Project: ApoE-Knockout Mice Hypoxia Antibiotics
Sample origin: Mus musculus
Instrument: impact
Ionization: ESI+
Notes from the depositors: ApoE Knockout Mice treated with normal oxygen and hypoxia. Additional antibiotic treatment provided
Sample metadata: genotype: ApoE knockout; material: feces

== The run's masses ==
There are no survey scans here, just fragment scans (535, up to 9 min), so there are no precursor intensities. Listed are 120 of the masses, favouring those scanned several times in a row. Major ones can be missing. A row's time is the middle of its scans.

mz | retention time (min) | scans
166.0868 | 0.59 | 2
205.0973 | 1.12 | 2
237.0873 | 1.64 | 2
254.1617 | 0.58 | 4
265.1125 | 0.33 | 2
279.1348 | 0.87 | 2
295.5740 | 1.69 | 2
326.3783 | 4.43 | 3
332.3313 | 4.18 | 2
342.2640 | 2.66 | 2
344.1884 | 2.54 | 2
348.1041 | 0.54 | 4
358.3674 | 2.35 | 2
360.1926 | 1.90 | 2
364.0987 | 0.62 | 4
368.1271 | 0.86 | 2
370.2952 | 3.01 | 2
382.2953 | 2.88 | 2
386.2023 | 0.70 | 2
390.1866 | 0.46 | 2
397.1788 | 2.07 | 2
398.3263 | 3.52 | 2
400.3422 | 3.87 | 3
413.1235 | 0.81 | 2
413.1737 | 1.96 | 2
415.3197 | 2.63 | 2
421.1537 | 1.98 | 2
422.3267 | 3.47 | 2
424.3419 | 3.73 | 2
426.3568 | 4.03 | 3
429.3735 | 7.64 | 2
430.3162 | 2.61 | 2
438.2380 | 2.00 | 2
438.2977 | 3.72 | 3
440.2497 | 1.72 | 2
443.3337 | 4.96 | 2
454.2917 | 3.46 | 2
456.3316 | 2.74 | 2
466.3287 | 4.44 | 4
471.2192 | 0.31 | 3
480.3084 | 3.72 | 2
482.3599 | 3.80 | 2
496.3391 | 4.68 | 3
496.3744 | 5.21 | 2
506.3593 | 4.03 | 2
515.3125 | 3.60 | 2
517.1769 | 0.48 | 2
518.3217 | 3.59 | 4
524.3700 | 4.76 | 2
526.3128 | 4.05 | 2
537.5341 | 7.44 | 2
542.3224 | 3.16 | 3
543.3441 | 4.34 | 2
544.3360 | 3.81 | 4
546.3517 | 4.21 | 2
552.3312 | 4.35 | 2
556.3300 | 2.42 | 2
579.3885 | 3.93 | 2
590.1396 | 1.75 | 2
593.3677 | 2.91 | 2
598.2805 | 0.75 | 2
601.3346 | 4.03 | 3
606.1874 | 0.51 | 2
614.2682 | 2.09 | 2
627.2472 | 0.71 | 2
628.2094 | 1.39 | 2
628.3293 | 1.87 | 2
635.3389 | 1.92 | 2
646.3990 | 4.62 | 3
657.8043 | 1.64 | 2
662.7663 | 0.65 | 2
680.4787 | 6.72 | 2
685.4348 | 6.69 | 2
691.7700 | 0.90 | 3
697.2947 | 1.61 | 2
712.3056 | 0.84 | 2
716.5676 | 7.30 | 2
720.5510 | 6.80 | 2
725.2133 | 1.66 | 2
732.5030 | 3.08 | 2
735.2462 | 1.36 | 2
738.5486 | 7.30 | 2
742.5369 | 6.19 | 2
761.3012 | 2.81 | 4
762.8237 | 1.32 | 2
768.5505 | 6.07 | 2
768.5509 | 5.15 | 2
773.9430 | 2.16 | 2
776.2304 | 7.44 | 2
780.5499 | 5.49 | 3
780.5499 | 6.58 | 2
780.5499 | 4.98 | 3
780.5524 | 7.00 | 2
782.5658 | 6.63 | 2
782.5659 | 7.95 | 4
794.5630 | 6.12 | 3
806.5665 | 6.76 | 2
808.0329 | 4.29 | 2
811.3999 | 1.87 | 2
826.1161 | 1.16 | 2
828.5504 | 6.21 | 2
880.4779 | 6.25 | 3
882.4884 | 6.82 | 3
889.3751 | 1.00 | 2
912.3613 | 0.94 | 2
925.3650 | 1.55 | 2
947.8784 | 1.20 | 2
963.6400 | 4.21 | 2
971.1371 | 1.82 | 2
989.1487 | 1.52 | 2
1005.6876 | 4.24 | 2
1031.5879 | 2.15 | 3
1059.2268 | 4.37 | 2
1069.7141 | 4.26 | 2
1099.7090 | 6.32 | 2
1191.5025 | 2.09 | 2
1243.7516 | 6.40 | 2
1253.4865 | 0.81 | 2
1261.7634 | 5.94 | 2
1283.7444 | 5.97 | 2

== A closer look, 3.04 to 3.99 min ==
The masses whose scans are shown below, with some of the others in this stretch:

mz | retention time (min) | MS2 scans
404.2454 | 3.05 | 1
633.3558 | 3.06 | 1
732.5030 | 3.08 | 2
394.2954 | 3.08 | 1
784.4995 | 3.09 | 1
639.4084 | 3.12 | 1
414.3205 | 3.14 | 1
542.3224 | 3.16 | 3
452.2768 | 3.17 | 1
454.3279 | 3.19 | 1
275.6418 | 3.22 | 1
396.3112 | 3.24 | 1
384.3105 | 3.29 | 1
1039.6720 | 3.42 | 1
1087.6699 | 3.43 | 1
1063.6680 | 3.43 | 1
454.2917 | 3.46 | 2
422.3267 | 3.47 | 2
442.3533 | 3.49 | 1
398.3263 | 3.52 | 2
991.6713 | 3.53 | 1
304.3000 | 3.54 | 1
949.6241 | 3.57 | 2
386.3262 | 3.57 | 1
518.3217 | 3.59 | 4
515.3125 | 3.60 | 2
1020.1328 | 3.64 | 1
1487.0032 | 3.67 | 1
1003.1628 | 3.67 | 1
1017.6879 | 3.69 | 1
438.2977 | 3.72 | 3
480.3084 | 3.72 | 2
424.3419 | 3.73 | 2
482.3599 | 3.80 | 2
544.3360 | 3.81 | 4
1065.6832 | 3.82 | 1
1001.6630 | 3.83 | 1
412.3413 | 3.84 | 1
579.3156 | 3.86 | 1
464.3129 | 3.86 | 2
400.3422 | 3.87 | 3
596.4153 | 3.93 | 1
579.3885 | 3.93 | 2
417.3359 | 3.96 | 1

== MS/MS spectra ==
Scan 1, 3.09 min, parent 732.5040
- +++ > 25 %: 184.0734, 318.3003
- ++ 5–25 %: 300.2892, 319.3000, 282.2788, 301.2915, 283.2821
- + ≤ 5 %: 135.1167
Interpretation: Ranked ion formulas (unconfirmed): C42H70NO9+ 0.52. The first would be C42H69NO9 as [M+H]+. Under C42H70NO9+: assigned ions: 319.3000 C22H39O+, 318.3003 C18H40NO3+, 300.2892 C18H38NO2+, 282.2788 C18H36NO+.

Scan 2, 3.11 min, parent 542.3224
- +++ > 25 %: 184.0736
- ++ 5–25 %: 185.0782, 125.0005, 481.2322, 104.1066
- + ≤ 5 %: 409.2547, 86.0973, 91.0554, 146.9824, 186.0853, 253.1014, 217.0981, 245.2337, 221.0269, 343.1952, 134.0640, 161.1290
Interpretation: Likely formula C28H48NO7P ([M+H]+, ion C28H49NO7P+). Likely class: Glycerophospholipids.
Fragment ions: m/z 253.1014 C20H13+; m/z 184.0736 C5H15NO4P+; m/z 125.0005 C2H6O4P+; m/z 104.1066 C5H14NO+; m/z 86.0973 C5H12N+

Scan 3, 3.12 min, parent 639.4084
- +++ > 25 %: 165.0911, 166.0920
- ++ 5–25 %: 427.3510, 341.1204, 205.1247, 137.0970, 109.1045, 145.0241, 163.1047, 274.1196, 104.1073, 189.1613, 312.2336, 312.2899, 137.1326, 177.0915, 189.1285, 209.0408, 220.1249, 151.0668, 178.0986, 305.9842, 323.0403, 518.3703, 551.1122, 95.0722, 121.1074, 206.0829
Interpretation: Likely formula C35H58O10 ([M+H]+, ion C35H59O10+). A better scan would help confirm this.
Fragment ions: m/z 177.0915 C11H13O2+; m/z 165.0911 C10H13O2+; m/z 137.1326 C10H17+; m/z 137.0970 C9H13O+

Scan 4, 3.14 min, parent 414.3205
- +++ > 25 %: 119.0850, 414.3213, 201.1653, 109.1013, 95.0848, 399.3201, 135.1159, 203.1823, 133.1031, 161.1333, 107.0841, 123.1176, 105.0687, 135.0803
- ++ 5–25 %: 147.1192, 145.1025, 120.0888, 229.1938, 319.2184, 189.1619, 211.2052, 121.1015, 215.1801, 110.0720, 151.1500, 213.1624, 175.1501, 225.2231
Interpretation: Best ion formula, uncertain: C23H44NO5+.

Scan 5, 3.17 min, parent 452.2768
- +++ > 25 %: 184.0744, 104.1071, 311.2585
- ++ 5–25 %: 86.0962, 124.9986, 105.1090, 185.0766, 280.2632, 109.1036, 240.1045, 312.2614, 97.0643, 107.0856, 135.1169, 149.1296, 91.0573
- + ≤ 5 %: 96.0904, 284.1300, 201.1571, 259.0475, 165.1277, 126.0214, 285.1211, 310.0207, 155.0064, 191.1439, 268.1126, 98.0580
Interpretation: The ion is C21H43NO7P+. Likely class: Glycerophospholipids. A better scan would help confirm this.
Fragment ions: m/z 311.2585 C19H35O3+; m/z 280.2632 C18H34NO+; m/z 165.1277 C11H17O+; m/z 135.1169 C10H15+; m/z 107.0856 C8H11+; m/z 104.1071 C5H14NO+; m/z 97.0643 C6H9O+; m/z 86.0962 C5H12N+

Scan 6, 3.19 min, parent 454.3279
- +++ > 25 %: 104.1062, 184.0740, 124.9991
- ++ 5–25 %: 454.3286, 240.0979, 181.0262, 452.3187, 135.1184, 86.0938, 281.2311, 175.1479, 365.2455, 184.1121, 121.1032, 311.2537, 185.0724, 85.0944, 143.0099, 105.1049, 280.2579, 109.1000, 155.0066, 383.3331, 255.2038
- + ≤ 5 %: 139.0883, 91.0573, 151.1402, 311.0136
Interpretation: Probably LPC O-14:0, C22H48NO6P, as [M+H]+.
Fragment ions: m/z 454.3286 precursor; m/z 365.2455 C18H38O5P+ (loss of C4H11NO); m/z 184.1121 C13H14N+; m/z 184.0740 C5H15NO4P+; m/z 181.0262 C5H10O5P+; m/z 175.1479 C13H19+; m/z 143.0099 C2H8O5P+; m/z 124.9991 C2H6O4P+; m/z 104.1062 C5H14NO+

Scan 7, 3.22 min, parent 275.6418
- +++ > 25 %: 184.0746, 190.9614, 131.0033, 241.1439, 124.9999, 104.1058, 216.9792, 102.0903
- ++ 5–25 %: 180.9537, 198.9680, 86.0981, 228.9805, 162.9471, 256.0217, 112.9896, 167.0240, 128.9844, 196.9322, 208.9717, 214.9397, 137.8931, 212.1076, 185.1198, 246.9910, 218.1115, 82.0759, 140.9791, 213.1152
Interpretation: Unassigned.

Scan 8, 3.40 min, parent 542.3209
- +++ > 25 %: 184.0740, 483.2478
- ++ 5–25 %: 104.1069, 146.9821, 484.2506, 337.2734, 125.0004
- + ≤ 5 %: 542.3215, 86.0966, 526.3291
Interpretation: Best ion formula, uncertain: C26H50NNaO7P+. Likely class: Glycerophospholipids.
Fragment ions: m/z 542.3215 precursor; m/z 483.2478 C23H41NaO7P+ (loss of C3H9N); m/z 337.2734 C21H37O3+; m/z 146.9821 C2H5NaO4P+; m/z 104.1069 C5H14NO+

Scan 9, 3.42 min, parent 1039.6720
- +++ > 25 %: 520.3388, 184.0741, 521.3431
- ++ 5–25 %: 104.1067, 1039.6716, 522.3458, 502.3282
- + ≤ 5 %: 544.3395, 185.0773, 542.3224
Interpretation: Best ion formula, uncertain: C52H101N2O14P2+. Much of the strong signal is not assigned to this ion.

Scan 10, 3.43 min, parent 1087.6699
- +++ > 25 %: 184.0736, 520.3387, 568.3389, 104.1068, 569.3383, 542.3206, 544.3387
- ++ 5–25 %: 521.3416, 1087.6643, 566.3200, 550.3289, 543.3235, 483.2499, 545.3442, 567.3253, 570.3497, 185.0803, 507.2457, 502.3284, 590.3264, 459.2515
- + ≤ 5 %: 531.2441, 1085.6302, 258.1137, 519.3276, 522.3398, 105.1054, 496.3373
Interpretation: The ion is C56H101N2O14P2+. Another ion of the same compound would help confirm this. Much of the strong signal is not assigned to this ion.

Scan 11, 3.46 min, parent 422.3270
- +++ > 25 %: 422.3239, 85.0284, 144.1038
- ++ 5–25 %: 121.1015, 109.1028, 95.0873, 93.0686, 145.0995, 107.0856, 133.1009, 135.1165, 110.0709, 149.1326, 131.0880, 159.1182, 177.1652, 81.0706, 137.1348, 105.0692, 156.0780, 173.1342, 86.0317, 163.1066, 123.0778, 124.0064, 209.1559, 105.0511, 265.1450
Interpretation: The ion is C25H44NO4+. A better scan would help confirm this.

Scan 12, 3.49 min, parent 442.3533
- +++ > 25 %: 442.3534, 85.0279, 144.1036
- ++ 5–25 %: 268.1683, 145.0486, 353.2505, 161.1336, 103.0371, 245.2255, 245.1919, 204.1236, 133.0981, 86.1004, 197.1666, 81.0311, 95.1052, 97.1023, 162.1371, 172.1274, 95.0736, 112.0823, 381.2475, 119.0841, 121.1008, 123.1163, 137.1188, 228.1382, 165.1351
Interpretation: Best ion formula, uncertain: C25H48NO5+. A better scan would help confirm this.

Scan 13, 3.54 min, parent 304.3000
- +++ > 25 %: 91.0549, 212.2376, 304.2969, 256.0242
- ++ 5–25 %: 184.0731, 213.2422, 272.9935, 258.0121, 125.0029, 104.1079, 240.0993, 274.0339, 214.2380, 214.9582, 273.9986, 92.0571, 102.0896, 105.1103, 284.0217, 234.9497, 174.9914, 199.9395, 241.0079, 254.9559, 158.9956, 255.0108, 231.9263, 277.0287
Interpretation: Small ions: 91.0549 C7H7+. Often a marker: 91.0549 (benzyl or tropylium); isomers are possible. Ranked ion formulas (unconfirmed): C21H38N+ 0.11.

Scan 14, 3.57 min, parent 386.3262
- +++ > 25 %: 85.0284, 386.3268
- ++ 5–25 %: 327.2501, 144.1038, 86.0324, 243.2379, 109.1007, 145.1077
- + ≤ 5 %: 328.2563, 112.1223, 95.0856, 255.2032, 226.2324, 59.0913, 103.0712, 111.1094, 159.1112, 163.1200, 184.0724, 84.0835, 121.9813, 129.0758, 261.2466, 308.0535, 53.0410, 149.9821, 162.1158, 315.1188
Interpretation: The ion is C22H44NO4+. A better scan would help confirm this.
Fragment ions: m/z 386.3268 precursor; m/z 109.1007 C8H13+; m/z 85.0284 C4H5O2+

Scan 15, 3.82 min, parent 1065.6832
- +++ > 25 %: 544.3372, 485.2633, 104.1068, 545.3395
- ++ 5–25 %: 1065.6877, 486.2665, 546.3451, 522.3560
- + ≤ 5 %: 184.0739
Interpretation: The ion is C52H104N2NaO14P2+. Much of the strong signal is not assigned to this ion.

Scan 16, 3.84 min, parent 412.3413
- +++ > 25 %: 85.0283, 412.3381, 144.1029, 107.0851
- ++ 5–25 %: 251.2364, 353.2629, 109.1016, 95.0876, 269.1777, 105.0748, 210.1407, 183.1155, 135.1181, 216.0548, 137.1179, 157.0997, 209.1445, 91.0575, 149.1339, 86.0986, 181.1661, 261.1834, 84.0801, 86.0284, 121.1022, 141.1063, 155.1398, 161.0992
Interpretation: Small ions: 109.1016 C8H13+, 107.0851 C8H11+, 85.0283 C4H5O2+, 84.0801 C5H10N+.

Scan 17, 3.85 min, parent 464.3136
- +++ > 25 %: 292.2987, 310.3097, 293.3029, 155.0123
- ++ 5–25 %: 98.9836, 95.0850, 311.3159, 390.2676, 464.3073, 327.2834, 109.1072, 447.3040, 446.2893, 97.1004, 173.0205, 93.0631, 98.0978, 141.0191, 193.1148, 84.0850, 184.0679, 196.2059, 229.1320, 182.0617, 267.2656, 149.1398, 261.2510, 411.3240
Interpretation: Probably LPE O-18:2, C23H46NO6P, as [M+H]+.
Fragment ions: m/z 310.3097 C20H40NO+; m/z 292.2987 C20H38N+; m/z 196.2059 C13H26N+; m/z 173.0205 C3H10O6P+; m/z 98.9836 H4O4P+; m/z 97.1004 C7H13+; m/z 95.0850 C7H11+

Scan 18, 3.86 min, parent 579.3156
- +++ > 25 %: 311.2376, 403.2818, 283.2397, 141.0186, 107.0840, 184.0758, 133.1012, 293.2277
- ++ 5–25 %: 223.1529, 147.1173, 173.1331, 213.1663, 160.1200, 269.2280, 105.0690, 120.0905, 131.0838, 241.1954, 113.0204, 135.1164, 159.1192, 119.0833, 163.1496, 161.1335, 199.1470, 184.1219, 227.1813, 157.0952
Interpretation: Neutral losses: C6H8O6 to 403.2818. Small ions: 173.1331 C13H17+, 147.1173 C11H15+, 141.0186 C6H5O4+, 135.1164 C10H15+, 133.1012 C10H13+, 105.0690 C8H9+.

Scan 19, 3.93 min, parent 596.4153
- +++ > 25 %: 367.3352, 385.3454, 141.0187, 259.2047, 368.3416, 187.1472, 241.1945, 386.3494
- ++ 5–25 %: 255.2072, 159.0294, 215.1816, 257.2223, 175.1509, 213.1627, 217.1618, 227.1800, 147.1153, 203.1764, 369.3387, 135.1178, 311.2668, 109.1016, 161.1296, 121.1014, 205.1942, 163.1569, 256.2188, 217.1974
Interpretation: Likely formula C33H54O8 ([M+NH4]+, ion C33H58NO8+). Likely class: Steroids and steroid derivatives.
Fragment ions: m/z 385.3454 C27H45O+; m/z 368.3416 C27H44+•; m/z 367.3352 C27H43+; m/z 259.2047 C18H27O+; m/z 256.2188 C19H28+•; m/z 241.1945 C18H25+; m/z 227.1800 C17H23+; m/z 213.1627 C16H21+; m/z 205.1942 C15H25+; m/z 187.1472 C14H19+; m/z 159.0294 C6H7O5+; m/z 141.0187 C6H5O4+; m/z 121.1014 C9H13+; m/z 109.1016 C8H13+

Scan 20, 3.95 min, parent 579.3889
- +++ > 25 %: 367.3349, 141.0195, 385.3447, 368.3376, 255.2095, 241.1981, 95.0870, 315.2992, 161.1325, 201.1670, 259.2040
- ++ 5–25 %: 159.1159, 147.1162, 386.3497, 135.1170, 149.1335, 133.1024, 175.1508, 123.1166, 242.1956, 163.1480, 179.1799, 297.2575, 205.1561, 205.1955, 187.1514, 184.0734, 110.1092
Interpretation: Elutes with scan 19, and the two masses fit one molecule, C33H54O8, as [M+NH4]+ there and [M+H]+ here. That would make the ion C33H55O8+.

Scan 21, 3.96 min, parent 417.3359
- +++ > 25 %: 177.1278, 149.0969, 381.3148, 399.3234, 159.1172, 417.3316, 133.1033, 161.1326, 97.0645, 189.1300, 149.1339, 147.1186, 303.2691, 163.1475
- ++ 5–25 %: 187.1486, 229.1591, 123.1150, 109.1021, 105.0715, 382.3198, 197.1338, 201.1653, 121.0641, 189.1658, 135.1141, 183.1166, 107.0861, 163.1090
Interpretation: Likely formula C27H44O3 ([M+H]+, ion C27H45O3+). Likely class: Steroids and steroid derivatives.
Fragment ions: m/z 417.3316 precursor; m/z 399.3234 C27H43O2+ (loss of H2O); m/z 381.3148 C27H41O+ (loss of 2 H2O); m/z 303.2691 C21H35O+; m/z 229.1591 C16H21O+; m/z 187.1486 C14H19+; m/z 183.1166 C14H15+; m/z 177.1278 C12H17O+; m/z 163.1475 C12H19+; m/z 161.1326 C12H17+; m/z 159.1172 C12H15+; m/z 149.0969 C10H13O+; m/z 121.0641 C8H9O+; m/z 109.1021 C8H13+; m/z 107.0861 C8H11+; m/z 97.0645 C6H9O+

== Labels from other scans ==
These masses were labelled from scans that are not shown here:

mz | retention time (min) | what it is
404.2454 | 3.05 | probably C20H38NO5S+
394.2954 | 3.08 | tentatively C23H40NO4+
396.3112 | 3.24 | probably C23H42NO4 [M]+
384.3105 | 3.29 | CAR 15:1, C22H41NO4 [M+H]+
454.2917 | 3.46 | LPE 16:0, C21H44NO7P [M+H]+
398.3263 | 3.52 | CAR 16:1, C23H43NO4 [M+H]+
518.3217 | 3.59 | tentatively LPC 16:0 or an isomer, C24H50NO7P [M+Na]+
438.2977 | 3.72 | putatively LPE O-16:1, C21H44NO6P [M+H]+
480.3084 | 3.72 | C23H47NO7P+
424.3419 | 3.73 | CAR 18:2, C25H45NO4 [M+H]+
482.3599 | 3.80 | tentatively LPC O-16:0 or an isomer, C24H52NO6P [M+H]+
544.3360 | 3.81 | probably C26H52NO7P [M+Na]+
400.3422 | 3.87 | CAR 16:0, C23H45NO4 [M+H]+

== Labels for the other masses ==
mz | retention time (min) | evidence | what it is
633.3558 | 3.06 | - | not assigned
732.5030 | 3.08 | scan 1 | not assigned
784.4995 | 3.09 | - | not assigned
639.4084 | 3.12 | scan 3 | probably C35H58O10 [M+H]+
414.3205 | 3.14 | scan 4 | tentatively C23H44NO5+
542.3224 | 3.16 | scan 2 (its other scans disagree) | probably C28H48NO7P [M+H]+
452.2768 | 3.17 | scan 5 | probably C21H43NO7P+
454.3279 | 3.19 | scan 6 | likely LPC O-14:0, C22H48NO6P [M+H]+
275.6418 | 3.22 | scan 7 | not assigned
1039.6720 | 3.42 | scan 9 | tentatively C52H101N2O14P2+ (the spectrum may be mixed)
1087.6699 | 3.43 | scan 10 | probably C56H101N2O14P2+ (the spectrum may be mixed)
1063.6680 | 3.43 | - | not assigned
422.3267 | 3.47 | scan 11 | probably C25H44NO4+
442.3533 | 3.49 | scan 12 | tentatively C25H48NO5+
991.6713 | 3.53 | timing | probably [2M+H]+ of the molecule that gives 518.3217 (tentatively LPC 16:0 or an isomer)
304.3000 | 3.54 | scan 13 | not assigned
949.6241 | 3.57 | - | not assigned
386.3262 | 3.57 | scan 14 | probably C22H44NO4+
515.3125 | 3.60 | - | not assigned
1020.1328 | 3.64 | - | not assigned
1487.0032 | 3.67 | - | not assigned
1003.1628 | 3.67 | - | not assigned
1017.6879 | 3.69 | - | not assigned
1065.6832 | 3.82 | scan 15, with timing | probably [2M+Na]+ of the molecule that gives 544.3360 (C26H52NO7P)
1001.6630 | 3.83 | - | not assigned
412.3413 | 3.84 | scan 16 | not assigned
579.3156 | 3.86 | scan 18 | not assigned
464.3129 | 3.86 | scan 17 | likely LPE O-18:2, C23H46NO6P [M+H]+
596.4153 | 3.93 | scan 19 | probably C33H54O8 [M+NH4]+
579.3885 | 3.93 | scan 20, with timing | probably [M+H]+ of the molecule that gives 596.4153 (C33H54O8)
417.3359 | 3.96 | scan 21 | probably C27H44O3 [M+H]+

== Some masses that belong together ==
- At 3.59 min, 2 masses probably come from one molecule, tentatively LPC 16:0 or an isomer (C24H50NO7P): 518.3217 [M+Na]+ and 991.6713 [2M+H]+.
- At 3.81 min, 2 masses probably come from one molecule, C26H52NO7P: 544.3360 [M+Na]+ and 1065.6832 [2M+Na]+.
- At 3.93 min, 2 masses probably come from one molecule, C33H54O8: 596.4153 [M+NH4]+ and 579.3885 [M+H]+.